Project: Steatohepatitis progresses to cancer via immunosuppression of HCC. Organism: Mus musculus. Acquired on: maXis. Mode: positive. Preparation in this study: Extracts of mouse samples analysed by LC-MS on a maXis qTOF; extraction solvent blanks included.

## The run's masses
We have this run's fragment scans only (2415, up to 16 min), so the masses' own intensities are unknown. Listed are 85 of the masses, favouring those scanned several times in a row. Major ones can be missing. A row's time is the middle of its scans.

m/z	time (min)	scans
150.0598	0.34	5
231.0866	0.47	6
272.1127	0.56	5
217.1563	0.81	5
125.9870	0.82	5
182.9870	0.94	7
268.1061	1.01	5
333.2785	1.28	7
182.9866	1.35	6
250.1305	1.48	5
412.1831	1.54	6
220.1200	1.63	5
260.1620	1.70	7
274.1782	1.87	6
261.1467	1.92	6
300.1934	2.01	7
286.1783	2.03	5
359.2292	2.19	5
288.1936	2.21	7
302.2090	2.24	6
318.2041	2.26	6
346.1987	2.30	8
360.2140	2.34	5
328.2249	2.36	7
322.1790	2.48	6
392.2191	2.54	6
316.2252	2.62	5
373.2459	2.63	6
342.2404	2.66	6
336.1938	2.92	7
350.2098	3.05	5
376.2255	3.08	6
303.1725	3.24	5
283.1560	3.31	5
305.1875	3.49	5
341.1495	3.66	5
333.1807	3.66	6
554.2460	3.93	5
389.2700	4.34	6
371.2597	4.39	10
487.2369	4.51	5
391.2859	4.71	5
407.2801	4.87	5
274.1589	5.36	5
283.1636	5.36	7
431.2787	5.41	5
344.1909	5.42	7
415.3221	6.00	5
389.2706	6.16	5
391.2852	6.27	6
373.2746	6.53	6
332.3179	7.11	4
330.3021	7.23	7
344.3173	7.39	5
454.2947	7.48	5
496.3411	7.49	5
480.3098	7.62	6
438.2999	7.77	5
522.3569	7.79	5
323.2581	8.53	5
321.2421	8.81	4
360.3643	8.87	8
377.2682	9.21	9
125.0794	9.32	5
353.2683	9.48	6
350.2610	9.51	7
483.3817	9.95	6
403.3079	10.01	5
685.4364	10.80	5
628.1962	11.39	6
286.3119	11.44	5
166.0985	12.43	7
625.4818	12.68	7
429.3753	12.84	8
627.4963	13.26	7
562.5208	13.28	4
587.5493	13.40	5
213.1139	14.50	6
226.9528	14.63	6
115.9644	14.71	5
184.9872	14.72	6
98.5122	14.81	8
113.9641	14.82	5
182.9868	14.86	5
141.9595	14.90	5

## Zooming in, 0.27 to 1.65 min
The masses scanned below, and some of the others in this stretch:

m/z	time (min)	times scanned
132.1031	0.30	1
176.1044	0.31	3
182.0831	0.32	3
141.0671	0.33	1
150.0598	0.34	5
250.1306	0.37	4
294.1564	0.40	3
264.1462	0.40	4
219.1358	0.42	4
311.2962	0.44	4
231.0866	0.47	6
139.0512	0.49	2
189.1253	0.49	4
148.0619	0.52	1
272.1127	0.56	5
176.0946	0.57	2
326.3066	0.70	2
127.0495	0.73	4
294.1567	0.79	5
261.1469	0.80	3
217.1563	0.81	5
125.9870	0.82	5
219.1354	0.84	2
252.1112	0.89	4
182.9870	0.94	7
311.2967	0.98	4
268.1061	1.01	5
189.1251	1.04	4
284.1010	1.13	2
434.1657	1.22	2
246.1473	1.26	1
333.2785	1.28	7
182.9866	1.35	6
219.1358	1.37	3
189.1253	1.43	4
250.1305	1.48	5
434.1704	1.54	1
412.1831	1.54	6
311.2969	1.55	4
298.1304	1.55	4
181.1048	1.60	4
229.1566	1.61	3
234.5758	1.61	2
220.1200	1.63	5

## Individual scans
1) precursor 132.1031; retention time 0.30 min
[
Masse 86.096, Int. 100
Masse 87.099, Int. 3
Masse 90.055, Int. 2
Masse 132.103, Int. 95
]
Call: Ion C6H14NO2+, likely [M+H]+ of C6H13NO2; structure open. (p = 0.99). Likely class: Carboxylic acids and derivatives.
Chance of each structure for C6H13NO2 [M+H]+: 2-(propylamino)propanoic acid, CCCNC(C)C(=O)O: 0.05 | Leucine, CC(C)CC(N)C(=O)O: 0.05 | something else: 0.90
Assigned peaks: 86.096 C5H12N+ loss of CH2O2 | 132.103 C6H14NO2+ precursor

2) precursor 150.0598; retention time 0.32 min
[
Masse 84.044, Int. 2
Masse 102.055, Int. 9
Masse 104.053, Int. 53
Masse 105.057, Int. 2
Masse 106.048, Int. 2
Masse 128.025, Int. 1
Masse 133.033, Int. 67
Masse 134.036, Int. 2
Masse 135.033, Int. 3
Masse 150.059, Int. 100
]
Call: Methionine, CSCCC(N)C(=O)O; C5H11NO2S, [M+H]+. No standard was run. (p = 0.91). Likely class: Carboxylic acids and derivatives.
Chance of each structure for C5H11NO2S [M+H]+: Methionine, CSCCC(N)C(=O)O: 0.91 | something else: 0.09
Assigned peaks: 102.055 C4H8NO2+ loss of CH4S | 104.053 C4H10NS+ loss of CH2O2 | 133.033 C5H9O2S+ loss of NH3 | 150.059 C5H12NO2S+ precursor

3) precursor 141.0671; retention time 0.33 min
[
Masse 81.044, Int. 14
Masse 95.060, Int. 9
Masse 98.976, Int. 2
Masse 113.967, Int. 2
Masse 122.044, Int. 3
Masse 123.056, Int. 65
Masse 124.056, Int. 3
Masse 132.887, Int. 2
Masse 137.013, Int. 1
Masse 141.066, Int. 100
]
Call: [M+H]+ of C6H8N2O2; best candidate, uncertain: imidazole propionate, O=C(O)CCc1c[nH]cn1. (p = 0.53). Likely class: Azoles.
Chance of each structure for C6H8N2O2 [M+H]+: imidazole propionate, O=C(O)CCc1c[nH]cn1: 0.53 | 2-(1,2-dihydropyrazin-2-yl)acetic acid, O=C(O)CC1C=NC=CN1: 0.05 | something else: 0.42
Assigned peaks: 81.044 C4H5N2+ loss of C2H4O2 | 95.060 C5H7N2+ loss of CH2O2 | 123.056 C6H7N2O+ loss of H2O | 141.066 C6H9N2O2+ precursor

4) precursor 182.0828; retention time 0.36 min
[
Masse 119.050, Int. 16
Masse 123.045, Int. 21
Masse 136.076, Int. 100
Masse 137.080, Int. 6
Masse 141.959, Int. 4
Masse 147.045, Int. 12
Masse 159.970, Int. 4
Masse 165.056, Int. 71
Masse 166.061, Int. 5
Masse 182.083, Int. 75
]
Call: [M+H]+, C9H11NO3, NC(Cc1ccc(O)cc1)C(=O)O, Tyrosine [level 2]. Belongs to Organic acids and derivatives / Carboxylic acids and derivatives.
Assigned peaks: 119.050 C8H7O+ loss of CH5NO2 | 123.045 C7H7O2+ loss of C2H5NO | 136.076 C8H10NO+ loss of CH2O2 | 147.045 C9H7O2+ loss of H2O + NH3

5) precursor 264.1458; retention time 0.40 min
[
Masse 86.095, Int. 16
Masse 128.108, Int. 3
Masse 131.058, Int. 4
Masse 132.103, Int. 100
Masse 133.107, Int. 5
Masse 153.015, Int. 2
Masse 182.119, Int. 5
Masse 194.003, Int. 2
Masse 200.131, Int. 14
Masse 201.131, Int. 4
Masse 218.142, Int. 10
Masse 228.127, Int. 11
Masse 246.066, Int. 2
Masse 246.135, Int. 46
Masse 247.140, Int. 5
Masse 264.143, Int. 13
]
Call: Ion C11H22NO6+, likely [M+H]+ of C11H21NO6; structure open. (p = 0.96). Likely class: Carboxylic acids and derivatives.
Chance of each structure for C11H21NO6 [M+H]+: CC(C)CC(NCC(=O)C(O)C(O)CO)C(=O)O: 0.08 | CC(C)CC(NC1OC(CO)C(O)C1O)C(=O)O (in silico): 0.03 | CC(C)CC(NC(=O)CC(O)C(O)CO)C(=O)O (in silico): 0.03 | something else: 0.86
Assigned peaks: 86.095 C5H12N+ | 132.103 C6H14NO2+ | 182.119 C10H16NO2+ | 246.135 C11H20NO5+ loss of H2O | 264.143 C11H22NO6+ precursor

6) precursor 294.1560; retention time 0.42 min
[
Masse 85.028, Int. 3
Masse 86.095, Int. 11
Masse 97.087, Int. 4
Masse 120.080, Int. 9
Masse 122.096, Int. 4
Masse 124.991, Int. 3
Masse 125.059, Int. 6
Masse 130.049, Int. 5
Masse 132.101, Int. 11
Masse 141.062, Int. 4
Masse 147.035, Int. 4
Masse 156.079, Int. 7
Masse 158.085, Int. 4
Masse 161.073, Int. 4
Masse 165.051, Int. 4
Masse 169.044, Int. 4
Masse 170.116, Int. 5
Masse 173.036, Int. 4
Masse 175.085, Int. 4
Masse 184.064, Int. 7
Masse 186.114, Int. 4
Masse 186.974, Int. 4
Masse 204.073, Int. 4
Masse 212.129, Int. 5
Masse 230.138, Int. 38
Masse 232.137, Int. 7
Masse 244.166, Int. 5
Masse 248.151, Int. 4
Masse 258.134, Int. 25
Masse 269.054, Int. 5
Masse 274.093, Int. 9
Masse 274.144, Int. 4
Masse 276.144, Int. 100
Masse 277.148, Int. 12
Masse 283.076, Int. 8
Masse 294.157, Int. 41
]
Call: Ion C12H24NO7+, likely [M+H]+ of C12H23NO7; structure open. (p = 0.84).
Assigned peaks: 86.095 C5H12N+ | 120.080 C8H10N+ | 125.059 C7H9O2+ | 130.049 C5H8NO3+ | 132.101 C6H14NO2+ | 170.116 C9H16NO2+ | 212.129 C11H18NO3+ | 230.138 C11H20NO4+ loss of CH2O2 + H2O | 258.134 C12H20NO5+ loss of 2 H2O | 276.144 C12H22NO6+ loss of H2O | 294.157 C12H24NO7+ precursor

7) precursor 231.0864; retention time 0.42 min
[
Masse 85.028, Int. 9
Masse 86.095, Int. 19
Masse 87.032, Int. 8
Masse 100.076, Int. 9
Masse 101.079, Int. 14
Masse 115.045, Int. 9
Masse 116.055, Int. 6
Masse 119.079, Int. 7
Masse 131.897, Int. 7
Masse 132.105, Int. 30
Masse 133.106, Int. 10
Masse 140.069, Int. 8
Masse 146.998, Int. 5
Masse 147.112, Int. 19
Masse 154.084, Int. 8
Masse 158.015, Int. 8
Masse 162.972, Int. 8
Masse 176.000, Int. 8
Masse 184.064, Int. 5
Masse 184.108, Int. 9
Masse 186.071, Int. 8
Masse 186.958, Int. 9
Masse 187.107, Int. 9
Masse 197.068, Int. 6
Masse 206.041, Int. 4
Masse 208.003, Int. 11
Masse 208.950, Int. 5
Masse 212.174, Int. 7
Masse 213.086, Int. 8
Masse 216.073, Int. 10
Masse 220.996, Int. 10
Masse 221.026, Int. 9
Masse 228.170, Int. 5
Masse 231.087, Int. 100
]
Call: Mass differences fit C6H10O4 to 85.028. Small ions: 86.095 C5H12N+. Commonly read as 86.095 (leucine or isoleucine immonium), though other structures fit.

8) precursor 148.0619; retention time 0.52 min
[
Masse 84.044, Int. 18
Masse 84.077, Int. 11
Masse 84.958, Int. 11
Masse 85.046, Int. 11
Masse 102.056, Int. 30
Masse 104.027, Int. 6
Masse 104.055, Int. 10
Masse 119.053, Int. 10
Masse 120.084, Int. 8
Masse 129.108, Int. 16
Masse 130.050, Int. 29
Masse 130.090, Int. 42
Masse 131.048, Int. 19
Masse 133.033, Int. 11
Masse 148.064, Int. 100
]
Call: Mass differences fit H2O to 130.050, CH2O2 to 102.056. Small ions: 102.056 C4H8NO2+.

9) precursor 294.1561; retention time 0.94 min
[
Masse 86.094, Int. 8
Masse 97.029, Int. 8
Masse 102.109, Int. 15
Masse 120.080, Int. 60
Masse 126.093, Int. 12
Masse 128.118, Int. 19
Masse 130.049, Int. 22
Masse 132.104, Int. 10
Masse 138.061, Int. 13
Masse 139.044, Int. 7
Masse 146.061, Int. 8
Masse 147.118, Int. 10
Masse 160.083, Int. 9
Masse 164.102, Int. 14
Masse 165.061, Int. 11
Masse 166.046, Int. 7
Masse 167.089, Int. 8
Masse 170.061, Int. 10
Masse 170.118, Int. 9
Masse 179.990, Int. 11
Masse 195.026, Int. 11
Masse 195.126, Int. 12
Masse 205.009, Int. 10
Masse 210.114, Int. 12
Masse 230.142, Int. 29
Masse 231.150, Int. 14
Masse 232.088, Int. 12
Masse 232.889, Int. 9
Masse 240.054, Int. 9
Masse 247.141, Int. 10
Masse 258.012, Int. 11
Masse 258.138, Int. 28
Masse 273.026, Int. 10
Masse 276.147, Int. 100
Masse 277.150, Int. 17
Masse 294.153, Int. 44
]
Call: Composition C12H24NO7+; not identified further. A better scan would help confirm this.

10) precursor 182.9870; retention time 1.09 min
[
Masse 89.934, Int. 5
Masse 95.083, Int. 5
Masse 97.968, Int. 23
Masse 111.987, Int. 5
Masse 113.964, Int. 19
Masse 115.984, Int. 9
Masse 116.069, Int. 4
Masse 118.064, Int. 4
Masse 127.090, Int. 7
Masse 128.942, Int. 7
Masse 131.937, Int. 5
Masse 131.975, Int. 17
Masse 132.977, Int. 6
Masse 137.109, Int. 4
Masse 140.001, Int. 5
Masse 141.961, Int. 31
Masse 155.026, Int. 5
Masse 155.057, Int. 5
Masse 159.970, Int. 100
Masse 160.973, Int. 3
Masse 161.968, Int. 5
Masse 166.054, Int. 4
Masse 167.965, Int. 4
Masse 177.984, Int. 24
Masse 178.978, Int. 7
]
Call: Likely inorganic or metal-containing ion. (p = 0.80)

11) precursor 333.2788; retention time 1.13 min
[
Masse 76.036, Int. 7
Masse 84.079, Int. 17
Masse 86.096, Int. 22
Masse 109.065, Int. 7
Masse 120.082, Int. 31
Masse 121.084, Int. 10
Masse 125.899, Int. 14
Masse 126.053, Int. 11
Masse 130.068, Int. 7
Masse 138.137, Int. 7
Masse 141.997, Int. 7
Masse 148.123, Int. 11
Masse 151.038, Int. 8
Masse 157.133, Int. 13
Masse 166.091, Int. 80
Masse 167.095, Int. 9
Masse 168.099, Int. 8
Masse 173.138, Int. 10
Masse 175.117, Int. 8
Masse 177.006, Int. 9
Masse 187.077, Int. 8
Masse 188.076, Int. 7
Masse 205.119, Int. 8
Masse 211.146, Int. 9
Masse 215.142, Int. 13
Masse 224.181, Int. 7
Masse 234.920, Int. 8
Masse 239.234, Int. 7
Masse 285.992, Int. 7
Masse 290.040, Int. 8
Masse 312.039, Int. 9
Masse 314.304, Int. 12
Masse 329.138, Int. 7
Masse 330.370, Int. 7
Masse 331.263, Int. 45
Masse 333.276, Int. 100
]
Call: Small ions: 86.096 C5H12N+, 84.079 C5H10N+. Commonly read as 86.096 (leucine or isoleucine immonium), 84.079 (lysine or pipecolate immonium), though other structures fit.

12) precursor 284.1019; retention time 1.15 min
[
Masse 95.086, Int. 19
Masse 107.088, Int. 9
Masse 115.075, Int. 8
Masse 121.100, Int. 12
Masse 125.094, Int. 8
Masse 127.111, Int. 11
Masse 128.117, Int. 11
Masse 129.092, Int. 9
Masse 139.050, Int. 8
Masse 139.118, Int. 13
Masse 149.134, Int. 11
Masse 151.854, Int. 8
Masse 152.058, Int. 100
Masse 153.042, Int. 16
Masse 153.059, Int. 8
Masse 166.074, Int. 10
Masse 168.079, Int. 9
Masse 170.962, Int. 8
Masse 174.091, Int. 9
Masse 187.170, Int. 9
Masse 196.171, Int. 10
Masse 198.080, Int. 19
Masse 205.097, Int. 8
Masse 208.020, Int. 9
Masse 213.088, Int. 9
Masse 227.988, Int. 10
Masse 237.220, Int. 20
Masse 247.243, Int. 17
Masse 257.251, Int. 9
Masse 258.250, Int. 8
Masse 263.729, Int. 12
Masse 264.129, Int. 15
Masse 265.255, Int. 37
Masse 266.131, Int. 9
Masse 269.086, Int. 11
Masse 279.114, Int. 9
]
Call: Composition C10H14N5O5+; not identified further. A better scan would help confirm this.

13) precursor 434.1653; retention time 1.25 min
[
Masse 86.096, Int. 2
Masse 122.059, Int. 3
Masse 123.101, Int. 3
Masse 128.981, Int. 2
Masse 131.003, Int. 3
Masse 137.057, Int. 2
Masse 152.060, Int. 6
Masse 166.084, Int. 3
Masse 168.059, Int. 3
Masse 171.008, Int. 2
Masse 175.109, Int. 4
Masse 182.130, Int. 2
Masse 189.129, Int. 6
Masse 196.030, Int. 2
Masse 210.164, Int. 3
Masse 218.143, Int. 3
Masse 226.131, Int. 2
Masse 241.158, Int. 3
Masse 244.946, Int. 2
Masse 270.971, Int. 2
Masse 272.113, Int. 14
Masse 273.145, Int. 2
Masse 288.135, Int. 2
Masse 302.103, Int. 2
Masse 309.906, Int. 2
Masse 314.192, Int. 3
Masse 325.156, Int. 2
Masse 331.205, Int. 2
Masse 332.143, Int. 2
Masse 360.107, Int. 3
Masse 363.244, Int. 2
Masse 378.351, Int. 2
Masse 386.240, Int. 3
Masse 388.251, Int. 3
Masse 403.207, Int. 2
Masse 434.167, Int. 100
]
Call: Mass differences fit C6H10O5 to 272.113. Small ions: 86.096 C5H12N+. Commonly read as 86.096 (leucine or isoleucine immonium), though other structures fit.

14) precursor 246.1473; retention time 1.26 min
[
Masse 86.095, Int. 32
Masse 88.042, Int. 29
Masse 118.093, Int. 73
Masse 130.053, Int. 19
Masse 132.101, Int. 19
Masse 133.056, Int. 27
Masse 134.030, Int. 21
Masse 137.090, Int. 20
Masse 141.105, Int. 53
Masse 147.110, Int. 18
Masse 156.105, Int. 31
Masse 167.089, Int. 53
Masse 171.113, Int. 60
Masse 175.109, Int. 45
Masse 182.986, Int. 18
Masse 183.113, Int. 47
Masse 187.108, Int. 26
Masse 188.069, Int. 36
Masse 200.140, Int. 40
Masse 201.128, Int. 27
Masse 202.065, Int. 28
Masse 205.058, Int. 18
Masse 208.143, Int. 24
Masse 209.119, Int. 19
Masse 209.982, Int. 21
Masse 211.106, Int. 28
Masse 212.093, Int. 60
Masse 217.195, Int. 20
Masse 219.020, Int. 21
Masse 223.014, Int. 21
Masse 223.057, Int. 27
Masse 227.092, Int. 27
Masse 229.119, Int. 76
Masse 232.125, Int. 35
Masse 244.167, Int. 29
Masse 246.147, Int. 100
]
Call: Composition C10H20N3O4+; not identified further. A better scan would help confirm this.

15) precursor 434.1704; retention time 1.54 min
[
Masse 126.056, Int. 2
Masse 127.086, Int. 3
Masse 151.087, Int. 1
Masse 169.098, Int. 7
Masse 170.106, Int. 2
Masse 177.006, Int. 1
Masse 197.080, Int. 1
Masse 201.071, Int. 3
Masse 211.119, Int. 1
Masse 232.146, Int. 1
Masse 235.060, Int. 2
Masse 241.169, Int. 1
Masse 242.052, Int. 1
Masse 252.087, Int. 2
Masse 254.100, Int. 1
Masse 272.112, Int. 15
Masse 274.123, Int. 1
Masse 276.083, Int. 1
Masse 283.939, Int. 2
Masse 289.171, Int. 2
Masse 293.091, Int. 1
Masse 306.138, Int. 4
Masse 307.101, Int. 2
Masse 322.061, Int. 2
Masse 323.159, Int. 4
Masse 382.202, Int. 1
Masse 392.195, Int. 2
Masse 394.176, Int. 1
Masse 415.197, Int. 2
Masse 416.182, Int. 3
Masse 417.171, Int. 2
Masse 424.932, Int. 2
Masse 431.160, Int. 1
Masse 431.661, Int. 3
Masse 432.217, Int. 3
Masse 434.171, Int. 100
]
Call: Formula candidates: C24H24N3O5+, score 0.10.

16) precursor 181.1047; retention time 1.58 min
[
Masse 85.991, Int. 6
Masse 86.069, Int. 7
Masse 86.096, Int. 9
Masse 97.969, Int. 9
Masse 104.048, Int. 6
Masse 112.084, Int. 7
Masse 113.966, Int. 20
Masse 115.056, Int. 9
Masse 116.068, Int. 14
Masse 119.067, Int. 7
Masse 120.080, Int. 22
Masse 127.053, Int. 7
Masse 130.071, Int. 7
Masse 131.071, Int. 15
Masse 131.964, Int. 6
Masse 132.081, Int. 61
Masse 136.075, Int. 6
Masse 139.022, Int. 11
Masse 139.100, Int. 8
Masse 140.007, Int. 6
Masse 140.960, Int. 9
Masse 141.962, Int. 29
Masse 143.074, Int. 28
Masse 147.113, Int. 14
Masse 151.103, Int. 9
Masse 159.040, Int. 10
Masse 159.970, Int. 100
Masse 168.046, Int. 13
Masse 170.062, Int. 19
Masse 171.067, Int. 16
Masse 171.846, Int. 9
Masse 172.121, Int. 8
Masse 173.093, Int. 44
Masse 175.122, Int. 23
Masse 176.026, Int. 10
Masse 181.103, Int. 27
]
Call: Small ions: 86.096 C5H12N+, 86.069 C3H8N3+.

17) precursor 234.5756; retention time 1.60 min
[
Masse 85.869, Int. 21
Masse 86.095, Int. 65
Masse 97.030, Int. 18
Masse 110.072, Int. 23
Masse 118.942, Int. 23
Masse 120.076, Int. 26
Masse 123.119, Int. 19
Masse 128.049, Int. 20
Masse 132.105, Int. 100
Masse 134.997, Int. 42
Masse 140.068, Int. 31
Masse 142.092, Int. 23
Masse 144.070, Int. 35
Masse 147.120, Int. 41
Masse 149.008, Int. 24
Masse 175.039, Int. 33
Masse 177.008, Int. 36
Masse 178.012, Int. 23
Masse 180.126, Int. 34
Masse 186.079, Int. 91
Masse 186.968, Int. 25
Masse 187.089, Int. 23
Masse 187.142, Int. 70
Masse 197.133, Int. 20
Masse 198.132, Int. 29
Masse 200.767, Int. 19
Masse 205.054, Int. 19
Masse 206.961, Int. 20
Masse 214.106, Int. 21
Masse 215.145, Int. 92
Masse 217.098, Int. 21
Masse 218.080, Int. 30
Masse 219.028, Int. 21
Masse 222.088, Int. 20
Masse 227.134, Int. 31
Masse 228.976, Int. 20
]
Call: Unknown.

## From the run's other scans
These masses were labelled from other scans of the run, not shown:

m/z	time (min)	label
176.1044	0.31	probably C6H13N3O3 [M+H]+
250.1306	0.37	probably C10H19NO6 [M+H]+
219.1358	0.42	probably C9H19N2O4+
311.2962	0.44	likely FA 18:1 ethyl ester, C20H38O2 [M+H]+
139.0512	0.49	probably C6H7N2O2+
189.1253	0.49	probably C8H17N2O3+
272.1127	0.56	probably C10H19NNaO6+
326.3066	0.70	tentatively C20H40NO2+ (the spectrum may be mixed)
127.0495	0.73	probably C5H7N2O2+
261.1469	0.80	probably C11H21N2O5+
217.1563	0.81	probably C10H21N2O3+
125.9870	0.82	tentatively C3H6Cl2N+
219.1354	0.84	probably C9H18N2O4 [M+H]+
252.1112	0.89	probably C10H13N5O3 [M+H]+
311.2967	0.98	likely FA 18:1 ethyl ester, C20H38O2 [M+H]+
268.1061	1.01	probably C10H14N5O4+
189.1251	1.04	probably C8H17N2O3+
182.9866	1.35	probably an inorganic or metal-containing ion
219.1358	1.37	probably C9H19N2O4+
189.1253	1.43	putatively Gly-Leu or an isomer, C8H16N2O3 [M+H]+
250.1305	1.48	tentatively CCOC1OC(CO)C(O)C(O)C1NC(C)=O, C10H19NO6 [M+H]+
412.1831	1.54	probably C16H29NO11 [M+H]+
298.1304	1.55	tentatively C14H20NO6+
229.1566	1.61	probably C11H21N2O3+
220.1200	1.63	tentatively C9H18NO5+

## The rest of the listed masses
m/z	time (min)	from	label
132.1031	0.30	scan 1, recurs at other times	probably C6H13NO2 [M+H]+ (perhaps background, or a peak's tail)
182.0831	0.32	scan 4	putatively Tyrosine, C9H11NO3 [M+H]+
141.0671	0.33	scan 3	tentatively imidazole propionate, C6H8N2O2 [M+H]+
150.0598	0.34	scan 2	Methionine, C5H11NO2S [M+H]+
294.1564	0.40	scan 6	probably C12H23NO7 [M+H]+
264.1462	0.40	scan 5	probably C11H21NO6 [M+H]+
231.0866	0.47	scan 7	unlabelled
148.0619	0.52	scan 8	unlabelled
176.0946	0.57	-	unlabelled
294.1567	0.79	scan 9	probably C12H24NO7+
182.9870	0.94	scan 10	probably an inorganic or metal-containing ion
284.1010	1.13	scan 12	probably C10H14N5O5+
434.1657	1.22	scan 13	unlabelled
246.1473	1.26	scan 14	probably C10H20N3O4+
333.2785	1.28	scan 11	unlabelled
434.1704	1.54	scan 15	unlabelled
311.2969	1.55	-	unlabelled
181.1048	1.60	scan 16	unlabelled
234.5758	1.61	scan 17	unlabelled